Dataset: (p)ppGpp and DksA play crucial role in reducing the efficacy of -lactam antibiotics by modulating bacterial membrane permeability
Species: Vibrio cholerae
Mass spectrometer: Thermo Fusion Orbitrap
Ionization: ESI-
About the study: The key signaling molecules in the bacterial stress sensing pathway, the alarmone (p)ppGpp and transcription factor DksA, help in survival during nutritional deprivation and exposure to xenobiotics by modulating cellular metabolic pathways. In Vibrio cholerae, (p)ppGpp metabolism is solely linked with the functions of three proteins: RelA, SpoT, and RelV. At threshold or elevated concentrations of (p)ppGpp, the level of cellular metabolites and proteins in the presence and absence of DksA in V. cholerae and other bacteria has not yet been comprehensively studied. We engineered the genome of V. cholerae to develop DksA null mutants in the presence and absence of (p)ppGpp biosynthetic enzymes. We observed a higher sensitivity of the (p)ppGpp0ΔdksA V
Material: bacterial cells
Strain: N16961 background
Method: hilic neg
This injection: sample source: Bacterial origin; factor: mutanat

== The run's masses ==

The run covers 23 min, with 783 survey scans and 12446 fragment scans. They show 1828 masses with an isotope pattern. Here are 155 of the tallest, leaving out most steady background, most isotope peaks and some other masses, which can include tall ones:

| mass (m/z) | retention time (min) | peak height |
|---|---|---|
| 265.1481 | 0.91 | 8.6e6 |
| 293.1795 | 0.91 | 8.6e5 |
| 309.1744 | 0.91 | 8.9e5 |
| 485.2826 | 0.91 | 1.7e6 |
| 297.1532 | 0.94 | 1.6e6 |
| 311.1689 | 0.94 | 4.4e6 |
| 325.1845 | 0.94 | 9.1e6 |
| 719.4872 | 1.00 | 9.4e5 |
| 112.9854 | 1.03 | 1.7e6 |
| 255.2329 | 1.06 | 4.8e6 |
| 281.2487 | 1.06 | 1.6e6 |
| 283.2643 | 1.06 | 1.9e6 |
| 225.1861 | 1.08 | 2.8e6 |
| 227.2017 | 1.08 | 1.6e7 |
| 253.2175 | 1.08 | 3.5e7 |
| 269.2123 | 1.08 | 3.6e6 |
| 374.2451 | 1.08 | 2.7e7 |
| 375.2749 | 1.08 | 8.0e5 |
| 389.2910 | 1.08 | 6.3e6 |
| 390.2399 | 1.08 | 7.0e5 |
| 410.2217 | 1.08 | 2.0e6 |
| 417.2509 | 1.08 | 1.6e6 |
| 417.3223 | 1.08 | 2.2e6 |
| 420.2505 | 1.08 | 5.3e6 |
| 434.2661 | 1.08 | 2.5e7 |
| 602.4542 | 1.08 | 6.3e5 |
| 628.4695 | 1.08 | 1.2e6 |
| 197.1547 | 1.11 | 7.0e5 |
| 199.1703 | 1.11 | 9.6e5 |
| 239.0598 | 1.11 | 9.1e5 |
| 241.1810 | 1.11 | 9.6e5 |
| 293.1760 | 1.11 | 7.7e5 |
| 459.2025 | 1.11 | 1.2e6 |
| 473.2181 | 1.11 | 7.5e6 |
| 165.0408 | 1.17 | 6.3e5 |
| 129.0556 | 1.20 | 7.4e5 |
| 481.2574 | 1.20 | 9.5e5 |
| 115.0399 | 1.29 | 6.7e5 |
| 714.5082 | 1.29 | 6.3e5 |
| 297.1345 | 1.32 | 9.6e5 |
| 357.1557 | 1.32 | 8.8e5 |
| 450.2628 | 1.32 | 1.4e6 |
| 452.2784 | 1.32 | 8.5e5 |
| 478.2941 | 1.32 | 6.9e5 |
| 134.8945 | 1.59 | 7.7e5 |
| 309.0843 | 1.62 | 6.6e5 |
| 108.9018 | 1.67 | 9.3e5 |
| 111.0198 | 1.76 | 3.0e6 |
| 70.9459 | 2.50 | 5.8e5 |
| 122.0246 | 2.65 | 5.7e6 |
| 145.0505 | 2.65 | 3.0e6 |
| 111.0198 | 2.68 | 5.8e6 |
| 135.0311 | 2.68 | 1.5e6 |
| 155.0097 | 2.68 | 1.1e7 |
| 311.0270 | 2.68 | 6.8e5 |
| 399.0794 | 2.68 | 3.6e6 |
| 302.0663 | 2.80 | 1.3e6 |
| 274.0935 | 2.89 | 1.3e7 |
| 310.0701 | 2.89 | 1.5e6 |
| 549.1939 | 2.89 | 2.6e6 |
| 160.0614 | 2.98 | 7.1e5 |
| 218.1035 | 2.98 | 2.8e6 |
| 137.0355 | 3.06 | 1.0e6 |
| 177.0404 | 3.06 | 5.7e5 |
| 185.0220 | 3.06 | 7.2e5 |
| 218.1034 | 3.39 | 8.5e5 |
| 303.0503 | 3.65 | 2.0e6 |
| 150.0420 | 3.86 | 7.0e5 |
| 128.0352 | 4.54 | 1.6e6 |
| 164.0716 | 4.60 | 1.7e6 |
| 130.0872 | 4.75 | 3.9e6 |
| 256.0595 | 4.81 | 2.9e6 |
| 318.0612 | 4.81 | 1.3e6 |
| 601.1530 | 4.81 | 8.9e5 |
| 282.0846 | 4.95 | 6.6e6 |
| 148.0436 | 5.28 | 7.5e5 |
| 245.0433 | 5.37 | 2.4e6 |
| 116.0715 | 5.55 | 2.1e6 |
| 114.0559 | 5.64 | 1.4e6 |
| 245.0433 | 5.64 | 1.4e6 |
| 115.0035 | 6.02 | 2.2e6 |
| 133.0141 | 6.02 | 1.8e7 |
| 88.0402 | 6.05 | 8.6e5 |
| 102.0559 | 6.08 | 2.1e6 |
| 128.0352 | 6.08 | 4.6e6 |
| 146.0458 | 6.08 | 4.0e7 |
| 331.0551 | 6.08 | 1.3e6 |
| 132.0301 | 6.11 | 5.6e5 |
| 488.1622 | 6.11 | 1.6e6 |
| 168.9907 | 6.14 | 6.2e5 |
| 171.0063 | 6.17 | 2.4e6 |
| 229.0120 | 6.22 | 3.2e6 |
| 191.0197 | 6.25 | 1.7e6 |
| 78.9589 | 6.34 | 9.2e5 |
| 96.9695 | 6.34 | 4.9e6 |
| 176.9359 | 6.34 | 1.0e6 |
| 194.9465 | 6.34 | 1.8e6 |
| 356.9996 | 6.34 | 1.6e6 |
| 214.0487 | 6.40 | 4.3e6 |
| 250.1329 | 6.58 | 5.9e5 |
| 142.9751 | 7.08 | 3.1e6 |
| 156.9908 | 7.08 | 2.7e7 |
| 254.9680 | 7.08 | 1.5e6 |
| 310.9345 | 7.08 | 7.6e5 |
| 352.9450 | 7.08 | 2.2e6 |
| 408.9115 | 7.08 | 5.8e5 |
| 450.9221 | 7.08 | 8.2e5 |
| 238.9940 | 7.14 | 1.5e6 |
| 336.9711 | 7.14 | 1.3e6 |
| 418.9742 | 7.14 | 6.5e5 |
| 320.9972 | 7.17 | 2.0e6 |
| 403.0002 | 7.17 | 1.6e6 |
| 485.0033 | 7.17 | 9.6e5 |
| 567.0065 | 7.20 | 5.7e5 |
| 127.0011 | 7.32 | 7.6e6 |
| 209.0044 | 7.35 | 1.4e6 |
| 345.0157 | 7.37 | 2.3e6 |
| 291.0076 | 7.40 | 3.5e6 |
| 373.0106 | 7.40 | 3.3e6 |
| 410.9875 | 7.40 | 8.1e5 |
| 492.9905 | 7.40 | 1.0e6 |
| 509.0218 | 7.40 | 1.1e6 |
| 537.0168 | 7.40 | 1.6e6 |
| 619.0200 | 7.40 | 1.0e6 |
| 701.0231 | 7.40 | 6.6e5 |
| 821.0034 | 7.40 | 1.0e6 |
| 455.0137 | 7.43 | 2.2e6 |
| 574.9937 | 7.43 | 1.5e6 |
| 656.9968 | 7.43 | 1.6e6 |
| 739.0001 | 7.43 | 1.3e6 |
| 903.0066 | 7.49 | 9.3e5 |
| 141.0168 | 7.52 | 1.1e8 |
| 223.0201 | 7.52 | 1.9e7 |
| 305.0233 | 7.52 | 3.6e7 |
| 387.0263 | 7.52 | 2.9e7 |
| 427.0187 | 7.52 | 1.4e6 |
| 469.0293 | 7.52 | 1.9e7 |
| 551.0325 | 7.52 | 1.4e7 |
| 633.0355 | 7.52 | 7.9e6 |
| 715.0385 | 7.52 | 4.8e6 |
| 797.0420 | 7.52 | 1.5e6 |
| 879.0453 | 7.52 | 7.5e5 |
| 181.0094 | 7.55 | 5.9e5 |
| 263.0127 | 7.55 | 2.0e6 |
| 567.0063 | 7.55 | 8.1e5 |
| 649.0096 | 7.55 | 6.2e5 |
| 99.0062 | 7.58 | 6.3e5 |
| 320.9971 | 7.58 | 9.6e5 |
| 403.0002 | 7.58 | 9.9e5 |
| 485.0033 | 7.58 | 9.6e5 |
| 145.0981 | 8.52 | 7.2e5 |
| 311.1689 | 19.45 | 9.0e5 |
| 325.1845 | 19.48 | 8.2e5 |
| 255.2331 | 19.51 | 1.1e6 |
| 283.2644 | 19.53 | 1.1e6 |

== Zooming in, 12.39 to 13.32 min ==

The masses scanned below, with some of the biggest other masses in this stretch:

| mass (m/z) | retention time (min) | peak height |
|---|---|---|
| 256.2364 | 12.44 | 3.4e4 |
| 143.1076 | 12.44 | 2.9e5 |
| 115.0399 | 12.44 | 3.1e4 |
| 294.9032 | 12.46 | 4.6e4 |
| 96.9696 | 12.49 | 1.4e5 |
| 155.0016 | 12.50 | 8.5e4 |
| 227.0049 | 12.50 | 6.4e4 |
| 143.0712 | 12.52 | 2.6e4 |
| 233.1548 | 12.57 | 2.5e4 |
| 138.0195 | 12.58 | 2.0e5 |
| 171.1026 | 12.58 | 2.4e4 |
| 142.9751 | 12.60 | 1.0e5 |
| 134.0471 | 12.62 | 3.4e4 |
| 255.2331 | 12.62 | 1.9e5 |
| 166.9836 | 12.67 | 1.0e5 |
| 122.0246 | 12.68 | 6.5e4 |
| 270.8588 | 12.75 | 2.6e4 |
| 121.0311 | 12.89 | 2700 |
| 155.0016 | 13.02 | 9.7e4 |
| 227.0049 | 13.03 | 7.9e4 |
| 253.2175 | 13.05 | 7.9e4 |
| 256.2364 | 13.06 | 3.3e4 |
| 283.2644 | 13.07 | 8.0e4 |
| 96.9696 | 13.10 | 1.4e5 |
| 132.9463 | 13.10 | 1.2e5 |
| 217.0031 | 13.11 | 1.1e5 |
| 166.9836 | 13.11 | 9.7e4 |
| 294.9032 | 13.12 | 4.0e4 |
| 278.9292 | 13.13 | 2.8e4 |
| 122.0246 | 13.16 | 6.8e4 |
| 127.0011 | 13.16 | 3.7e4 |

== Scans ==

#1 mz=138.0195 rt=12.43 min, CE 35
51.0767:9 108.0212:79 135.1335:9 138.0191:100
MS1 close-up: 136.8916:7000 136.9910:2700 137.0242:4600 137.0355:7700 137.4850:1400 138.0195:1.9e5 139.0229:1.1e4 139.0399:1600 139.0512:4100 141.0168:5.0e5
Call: Ion C6H4NO3-, likely [M-H]- of C6H5NO3; structure open.

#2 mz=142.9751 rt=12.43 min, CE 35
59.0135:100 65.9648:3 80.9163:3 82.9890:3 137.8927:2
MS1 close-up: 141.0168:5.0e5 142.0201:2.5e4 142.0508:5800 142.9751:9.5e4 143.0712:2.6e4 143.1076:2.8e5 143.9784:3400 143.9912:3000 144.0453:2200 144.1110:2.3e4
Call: Tentative composition C2H4ClO5-. Another ion of the same compound would help confirm this. Confidence 0.69. The spectrum may be mixed.

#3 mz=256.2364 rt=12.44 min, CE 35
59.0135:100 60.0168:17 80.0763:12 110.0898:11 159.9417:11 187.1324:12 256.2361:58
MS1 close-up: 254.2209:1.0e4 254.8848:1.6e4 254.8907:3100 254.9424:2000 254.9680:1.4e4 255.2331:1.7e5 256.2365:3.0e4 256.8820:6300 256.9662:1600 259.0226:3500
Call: The ion is C16H31O2-. The selected precursor is its M+1 isotope peak. Confidence 0.98.

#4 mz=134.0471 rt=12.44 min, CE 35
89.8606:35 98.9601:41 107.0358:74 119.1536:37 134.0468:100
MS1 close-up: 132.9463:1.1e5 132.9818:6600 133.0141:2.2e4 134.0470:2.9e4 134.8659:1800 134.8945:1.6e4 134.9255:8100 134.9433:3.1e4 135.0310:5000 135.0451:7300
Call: The ion is C5H4N5-.

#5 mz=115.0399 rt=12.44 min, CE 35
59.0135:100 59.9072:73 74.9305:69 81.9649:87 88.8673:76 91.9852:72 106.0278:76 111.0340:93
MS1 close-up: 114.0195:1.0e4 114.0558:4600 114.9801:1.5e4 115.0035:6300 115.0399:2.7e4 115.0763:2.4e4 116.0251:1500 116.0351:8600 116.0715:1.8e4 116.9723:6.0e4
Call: The ion is C5H7O3-. This scan alone may not settle the call. Much of the strong signal is not assigned to this ion. The spectrum may be mixed.

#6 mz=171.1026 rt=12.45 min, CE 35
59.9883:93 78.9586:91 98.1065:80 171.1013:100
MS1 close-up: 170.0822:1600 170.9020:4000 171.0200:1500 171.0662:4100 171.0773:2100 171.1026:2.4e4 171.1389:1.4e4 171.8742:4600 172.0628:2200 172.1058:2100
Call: Tentative composition C9H15O3-. Much of the strong signal is not assigned to this ion. The spectrum may be mixed.

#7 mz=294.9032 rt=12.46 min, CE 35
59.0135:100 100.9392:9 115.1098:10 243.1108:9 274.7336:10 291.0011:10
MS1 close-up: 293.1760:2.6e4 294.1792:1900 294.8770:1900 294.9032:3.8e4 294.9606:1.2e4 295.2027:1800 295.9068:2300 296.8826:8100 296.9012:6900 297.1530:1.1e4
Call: Reads as salt cluster ion (C4H6O8ClK2-). This scan alone may not settle the call. Confidence 0.93.

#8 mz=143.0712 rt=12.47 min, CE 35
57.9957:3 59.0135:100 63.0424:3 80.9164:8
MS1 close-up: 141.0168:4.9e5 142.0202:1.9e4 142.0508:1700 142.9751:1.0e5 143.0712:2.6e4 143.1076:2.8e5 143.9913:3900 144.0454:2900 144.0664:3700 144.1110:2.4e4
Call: Ion C7H11O3-, likely [M-H]- of C7H12O3; structure open. Confidence 0.89. The spectrum may be mixed.
Peak formulas, by exact mass: 59.0135 C2H3O2- loss of C5H8O

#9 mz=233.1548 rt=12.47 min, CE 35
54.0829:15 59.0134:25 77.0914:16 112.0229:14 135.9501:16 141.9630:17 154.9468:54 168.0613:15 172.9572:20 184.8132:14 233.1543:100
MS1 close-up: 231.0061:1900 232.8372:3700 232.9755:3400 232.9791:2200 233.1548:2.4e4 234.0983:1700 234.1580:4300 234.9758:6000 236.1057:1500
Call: Tentative composition C15H21O2-. This scan alone may not settle the call. Much of the strong signal is not assigned to this ion.

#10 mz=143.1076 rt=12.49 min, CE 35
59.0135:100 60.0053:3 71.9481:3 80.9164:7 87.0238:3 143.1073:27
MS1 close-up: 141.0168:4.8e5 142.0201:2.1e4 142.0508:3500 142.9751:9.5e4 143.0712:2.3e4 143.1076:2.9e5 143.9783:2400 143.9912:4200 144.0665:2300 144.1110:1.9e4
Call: Ion C8H15O2-, likely [M-H]- of C8H16O2; structure open. Confidence 0.78.
Peak formulas, by exact mass: 59.0135 C2H3O2- loss of C6H12 | 143.1073 C8H15O2- precursor
Chance of each structure for C8H16O2 [M-H]-: Hexyl acetate, CCCCCCOC(C)=O, p=25% | not listed, p=75%

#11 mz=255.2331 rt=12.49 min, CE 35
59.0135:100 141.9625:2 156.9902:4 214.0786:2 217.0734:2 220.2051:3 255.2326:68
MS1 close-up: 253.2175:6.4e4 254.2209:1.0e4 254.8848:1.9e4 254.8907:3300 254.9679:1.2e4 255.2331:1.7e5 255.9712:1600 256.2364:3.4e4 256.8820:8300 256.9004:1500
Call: Ion C16H31O2-, likely [M-H]- of C16H32O2; structure open. Confidence 0.84.
Peak formulas, by exact mass: 59.0135 C2H3O2- | 255.2326 C16H31O2- precursor
Chance of each structure for C16H32O2 [M-H]-: Tetradecyl acetate, CCCCCCCCCCCCCCOC(C)=O, p=25% | tetradecan-2-yl acetate, CCCCCCCCCCCCC(C)OC(C)=O, p=5% | tetradecan-7-yl acetate, CCCCCCCC(CCCCCC)OC(C)=O, p=4% | tetradecan-6-yl acetate, CCCCCCCCC(CCCCC)OC(C)=O, p=3% | not listed, p=63%

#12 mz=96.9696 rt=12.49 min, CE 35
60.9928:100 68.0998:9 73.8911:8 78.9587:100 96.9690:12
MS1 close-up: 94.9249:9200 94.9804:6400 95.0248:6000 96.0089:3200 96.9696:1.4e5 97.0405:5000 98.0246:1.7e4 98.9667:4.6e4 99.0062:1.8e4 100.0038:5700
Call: Ion CH2ClO3-, likely [M-H]- of CH3ClO3; structure open. This scan alone may not settle the call. Confidence 0.80.
Peak formulas, by exact mass: 60.9928 CHO3- loss of HCl | 78.9587 CClO2- loss of H2O | 96.9690 CH2ClO3- precursor
Chance of each structure: chloromethanetriol, OC(O)(O)Cl as [M-H]-, p=21% | Carbonic acid, O=C(O)O as [M+Cl]-, p=6% | not listed, p=73%

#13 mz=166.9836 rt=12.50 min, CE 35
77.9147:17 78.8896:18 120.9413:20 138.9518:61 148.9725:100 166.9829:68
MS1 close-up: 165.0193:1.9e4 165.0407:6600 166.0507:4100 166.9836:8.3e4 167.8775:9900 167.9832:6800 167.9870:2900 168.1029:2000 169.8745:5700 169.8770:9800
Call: Reads as inorganic or metal-containing ion. Confidence 0.65.

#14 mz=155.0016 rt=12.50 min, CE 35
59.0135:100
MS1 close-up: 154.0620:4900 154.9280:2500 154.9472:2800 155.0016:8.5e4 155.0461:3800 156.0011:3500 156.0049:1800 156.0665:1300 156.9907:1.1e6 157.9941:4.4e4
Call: Tentative composition C3H7O5S-. The call may need more than this one scan. Confidence 0.83.
Peak formulas, by exact mass: 59.0135 C2H3O2- loss of CH4O3S
Chance of each structure for C3H8O5S [M-H]-: LLQ, O=S(=O)(O)CC(O)CO, p=45% | 2,2-dihydroxypropane-1-sulfonic acid, CC(O)(O)CS(=O)(=O)O, p=3% | not listed, p=52%

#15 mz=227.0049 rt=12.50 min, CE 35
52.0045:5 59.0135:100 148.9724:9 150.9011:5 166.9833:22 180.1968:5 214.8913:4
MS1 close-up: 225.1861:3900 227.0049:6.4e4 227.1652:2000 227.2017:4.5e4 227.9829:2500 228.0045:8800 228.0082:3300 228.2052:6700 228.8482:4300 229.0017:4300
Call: Neutral losses: C2H4O2 to 166.9833. Formula candidates: C6H11O5S2- 0.53. If right, neutral C6H12O5S2, [M-H]-. If C6H11O5S2-: peaks explained: 166.9833 C4H7O3S2-, 148.9724 C4H5O2S2-, 59.0135 C2H3O2-.

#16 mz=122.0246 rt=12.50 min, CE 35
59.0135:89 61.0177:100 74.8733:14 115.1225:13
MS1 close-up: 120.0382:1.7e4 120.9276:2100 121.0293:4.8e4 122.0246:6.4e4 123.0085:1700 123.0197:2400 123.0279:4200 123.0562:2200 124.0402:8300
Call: The ion is C6H4NO2-. This scan alone may not settle the call.

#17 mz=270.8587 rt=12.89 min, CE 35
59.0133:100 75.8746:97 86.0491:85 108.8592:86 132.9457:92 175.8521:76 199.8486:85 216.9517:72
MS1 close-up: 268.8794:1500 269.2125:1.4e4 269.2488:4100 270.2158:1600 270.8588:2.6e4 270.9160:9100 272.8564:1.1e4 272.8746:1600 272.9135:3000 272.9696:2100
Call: Reads as inorganic or metal-containing ion. Confidence 0.65.

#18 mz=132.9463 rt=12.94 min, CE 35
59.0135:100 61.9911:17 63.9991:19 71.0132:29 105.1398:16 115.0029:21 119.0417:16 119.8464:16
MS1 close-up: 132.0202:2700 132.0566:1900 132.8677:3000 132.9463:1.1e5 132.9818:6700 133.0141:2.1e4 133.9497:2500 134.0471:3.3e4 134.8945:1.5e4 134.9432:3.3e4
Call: Unassigned.

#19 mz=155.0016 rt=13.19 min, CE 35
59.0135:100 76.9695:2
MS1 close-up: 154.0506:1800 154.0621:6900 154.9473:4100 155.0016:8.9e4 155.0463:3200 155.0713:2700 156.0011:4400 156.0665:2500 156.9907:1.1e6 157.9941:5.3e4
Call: Tentative composition C3H7O5S-. The call may need more than this one scan. Confidence 0.84.
Peak formulas, by exact mass: 59.0135 C2H3O2- loss of CH4O3S
Chance of each structure for C3H8O5S [M-H]-: LLQ, O=S(=O)(O)CC(O)CO, p=45% | 2,2-dihydroxypropane-1-sulfonic acid, CC(O)(O)CS(=O)(=O)O, p=3% | not listed, p=52%

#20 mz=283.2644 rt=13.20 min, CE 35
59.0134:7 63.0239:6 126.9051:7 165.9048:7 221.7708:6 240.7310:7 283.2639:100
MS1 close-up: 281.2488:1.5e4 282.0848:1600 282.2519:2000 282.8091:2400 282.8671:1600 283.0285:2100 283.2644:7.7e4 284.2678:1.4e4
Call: The ion is C18H35O2-.

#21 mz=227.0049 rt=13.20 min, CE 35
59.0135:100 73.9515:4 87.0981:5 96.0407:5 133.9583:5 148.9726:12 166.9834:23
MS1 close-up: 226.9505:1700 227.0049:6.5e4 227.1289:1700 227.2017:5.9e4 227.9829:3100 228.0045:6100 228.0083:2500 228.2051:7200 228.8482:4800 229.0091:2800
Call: Neutral losses: C2H4O2 to 166.9834. Formula candidates: C6H11O5S2- 0.11.

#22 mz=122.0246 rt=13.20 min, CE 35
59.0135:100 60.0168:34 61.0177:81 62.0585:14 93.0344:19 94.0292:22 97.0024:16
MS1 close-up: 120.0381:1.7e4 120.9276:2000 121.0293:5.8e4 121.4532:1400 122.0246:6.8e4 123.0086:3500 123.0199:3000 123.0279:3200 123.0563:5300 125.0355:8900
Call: Ion C6H4NO2-, likely [M-H]- of C6H5NO2; structure open.

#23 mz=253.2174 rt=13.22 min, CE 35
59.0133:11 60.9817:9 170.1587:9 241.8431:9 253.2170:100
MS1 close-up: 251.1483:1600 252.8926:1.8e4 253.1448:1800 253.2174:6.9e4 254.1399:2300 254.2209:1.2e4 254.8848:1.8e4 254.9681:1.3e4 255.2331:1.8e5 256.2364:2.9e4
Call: Tentative composition C16H29O2-.

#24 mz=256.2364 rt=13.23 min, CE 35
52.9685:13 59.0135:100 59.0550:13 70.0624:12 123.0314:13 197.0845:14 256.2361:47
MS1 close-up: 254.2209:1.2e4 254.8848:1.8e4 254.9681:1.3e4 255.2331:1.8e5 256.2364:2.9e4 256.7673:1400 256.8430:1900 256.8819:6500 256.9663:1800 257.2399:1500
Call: Ion C16H31O2-, likely [M-H]- of C16H32O2; structure open. Confidence 0.88. Class: Fatty Acyls. The selected precursor is its M+1 isotope peak.

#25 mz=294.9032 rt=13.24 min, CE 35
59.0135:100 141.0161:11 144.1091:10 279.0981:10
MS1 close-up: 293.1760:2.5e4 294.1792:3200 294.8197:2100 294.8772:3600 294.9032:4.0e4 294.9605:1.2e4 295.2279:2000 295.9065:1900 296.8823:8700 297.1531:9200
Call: Reads as salt cluster ion (C4H6O8ClK2-). This scan alone may not settle the call. Confidence 0.94.

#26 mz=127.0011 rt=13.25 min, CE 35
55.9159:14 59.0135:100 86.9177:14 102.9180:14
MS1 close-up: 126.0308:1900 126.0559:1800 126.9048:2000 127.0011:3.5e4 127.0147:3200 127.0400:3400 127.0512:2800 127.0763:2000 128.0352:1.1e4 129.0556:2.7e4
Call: Ion C3H4NaO4-, likely [M+Na-2H]- of C3H6O4; structure open. Another ion of the same compound would help confirm this. Confidence 0.83.
Peak formulas, by exact mass: 59.0135 C2H3O2- loss of CHNaO2

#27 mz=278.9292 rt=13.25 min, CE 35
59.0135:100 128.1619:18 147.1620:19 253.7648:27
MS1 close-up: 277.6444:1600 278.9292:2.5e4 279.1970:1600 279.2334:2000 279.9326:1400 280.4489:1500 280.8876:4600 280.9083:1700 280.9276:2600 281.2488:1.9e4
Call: Reads as salt cluster ion (C4H6O8ClNaK-). This scan alone may not settle the call. Confidence 0.94.

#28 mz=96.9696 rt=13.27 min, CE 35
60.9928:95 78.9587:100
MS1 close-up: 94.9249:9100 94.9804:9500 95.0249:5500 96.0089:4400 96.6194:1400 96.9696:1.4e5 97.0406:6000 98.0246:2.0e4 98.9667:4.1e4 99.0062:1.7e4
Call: Ion CH2ClO3-, likely [M-H]- of CH3ClO3; structure open. This scan alone may not settle the call. Confidence 0.80.
Peak formulas, by exact mass: 60.9928 CHO3- loss of HCl | 78.9587 CClO2- loss of H2O
Chance of each structure: chloromethanetriol, OC(O)(O)Cl as [M-H]-, p=21% | Carbonic acid, O=C(O)O as [M+Cl]-, p=5% | not listed, p=74%

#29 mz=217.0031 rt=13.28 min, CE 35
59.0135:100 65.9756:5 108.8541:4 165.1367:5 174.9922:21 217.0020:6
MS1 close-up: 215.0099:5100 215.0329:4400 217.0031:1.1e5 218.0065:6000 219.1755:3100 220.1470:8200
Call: Neutral losses: C2H2O to 174.9922. Formula candidates: C4H11O6P2- 0.16.

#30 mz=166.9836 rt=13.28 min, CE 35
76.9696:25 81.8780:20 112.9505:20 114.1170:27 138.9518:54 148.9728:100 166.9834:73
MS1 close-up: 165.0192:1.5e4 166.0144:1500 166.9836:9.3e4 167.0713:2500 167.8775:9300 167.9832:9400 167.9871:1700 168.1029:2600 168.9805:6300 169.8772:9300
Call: Reads as inorganic or metal-containing ion. Confidence 0.80.

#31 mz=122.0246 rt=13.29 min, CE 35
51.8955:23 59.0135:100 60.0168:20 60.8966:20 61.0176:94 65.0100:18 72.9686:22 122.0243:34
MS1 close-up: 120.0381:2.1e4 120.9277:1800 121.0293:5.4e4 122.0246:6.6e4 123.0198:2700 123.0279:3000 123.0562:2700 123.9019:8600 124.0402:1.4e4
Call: The ion is C6H4NO2-. This scan alone may not settle the call.

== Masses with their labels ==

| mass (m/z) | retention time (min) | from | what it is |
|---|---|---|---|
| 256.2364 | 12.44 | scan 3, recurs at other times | perhaps an isotope peak of C16H31O2- (perhaps background, or a peak's tail) |
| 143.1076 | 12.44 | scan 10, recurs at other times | probably C8H16O2 [M-H]- (perhaps background, or a peak's tail) |
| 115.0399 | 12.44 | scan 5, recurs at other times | probably C5H7O3- (the spectrum may be mixed) (perhaps background, or a peak's tail) |
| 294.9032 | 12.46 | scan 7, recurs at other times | probably a salt cluster ion (perhaps background, or a peak's tail) |
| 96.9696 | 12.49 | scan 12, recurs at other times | probably CH3ClO3 [M-H]- (perhaps background, or a peak's tail) |
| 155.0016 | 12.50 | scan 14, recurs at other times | tentatively C3H7O5S- (perhaps background, or a peak's tail) |
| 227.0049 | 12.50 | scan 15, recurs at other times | unknown (perhaps background, or a peak's tail) |
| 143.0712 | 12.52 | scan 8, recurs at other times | probably C7H12O3 [M-H]- (the spectrum may be mixed) (perhaps background, or a peak's tail) |
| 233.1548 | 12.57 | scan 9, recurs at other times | tentatively C15H21O2- (the spectrum may be mixed) (perhaps background, or a peak's tail) |
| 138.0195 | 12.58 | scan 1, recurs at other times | probably C6H5NO3 [M-H]- (perhaps background, or a peak's tail) |
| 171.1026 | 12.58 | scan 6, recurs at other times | tentatively C9H15O3- (the spectrum may be mixed) (perhaps background, or a peak's tail) |
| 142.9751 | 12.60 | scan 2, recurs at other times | tentatively C2H4ClO5- (the spectrum may be mixed) (perhaps background, or a peak's tail) |
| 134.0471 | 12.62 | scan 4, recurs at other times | probably C5H4N5- (perhaps background, or a peak's tail) |
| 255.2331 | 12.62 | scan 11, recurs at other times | probably C16H32O2 [M-H]- (perhaps background, or a peak's tail) |
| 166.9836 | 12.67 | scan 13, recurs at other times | probably an inorganic or metal-containing ion (perhaps background, or a peak's tail) |
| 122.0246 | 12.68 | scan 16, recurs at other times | probably C6H4NO2- (perhaps background, or a peak's tail) |
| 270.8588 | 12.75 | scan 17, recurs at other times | probably an inorganic or metal-containing ion (perhaps background, or a peak's tail) |
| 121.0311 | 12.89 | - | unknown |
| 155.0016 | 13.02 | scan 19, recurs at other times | tentatively C3H7O5S- (perhaps background, or a peak's tail) |
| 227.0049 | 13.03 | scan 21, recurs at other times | unknown (perhaps background, or a peak's tail) |
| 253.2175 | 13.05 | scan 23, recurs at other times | tentatively C16H29O2- (perhaps background, or a peak's tail) |
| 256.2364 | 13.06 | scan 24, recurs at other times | perhaps an isotope peak of C16H31O2- (perhaps background, or a peak's tail) |
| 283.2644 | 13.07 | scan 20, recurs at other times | probably C18H35O2- (perhaps background, or a peak's tail) |
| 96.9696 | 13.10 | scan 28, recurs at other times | probably CH3ClO3 [M-H]- (perhaps background, or a peak's tail) |
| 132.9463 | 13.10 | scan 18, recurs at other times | unknown (perhaps background, or a peak's tail) |
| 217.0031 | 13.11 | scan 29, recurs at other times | unknown (perhaps background, or a peak's tail) |
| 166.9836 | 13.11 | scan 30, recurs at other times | probably an inorganic or metal-containing ion (perhaps background, or a peak's tail) |
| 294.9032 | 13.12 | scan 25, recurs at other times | probably a salt cluster ion (perhaps background, or a peak's tail) |
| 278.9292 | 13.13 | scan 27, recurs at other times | probably a salt cluster ion (perhaps background, or a peak's tail) |
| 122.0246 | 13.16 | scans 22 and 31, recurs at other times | probably C6H5NO2 [M-H]- (perhaps background, or a peak's tail) |
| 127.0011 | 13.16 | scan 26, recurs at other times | probably C3H6O4 [M+Na-2H]- (perhaps background, or a peak's tail) |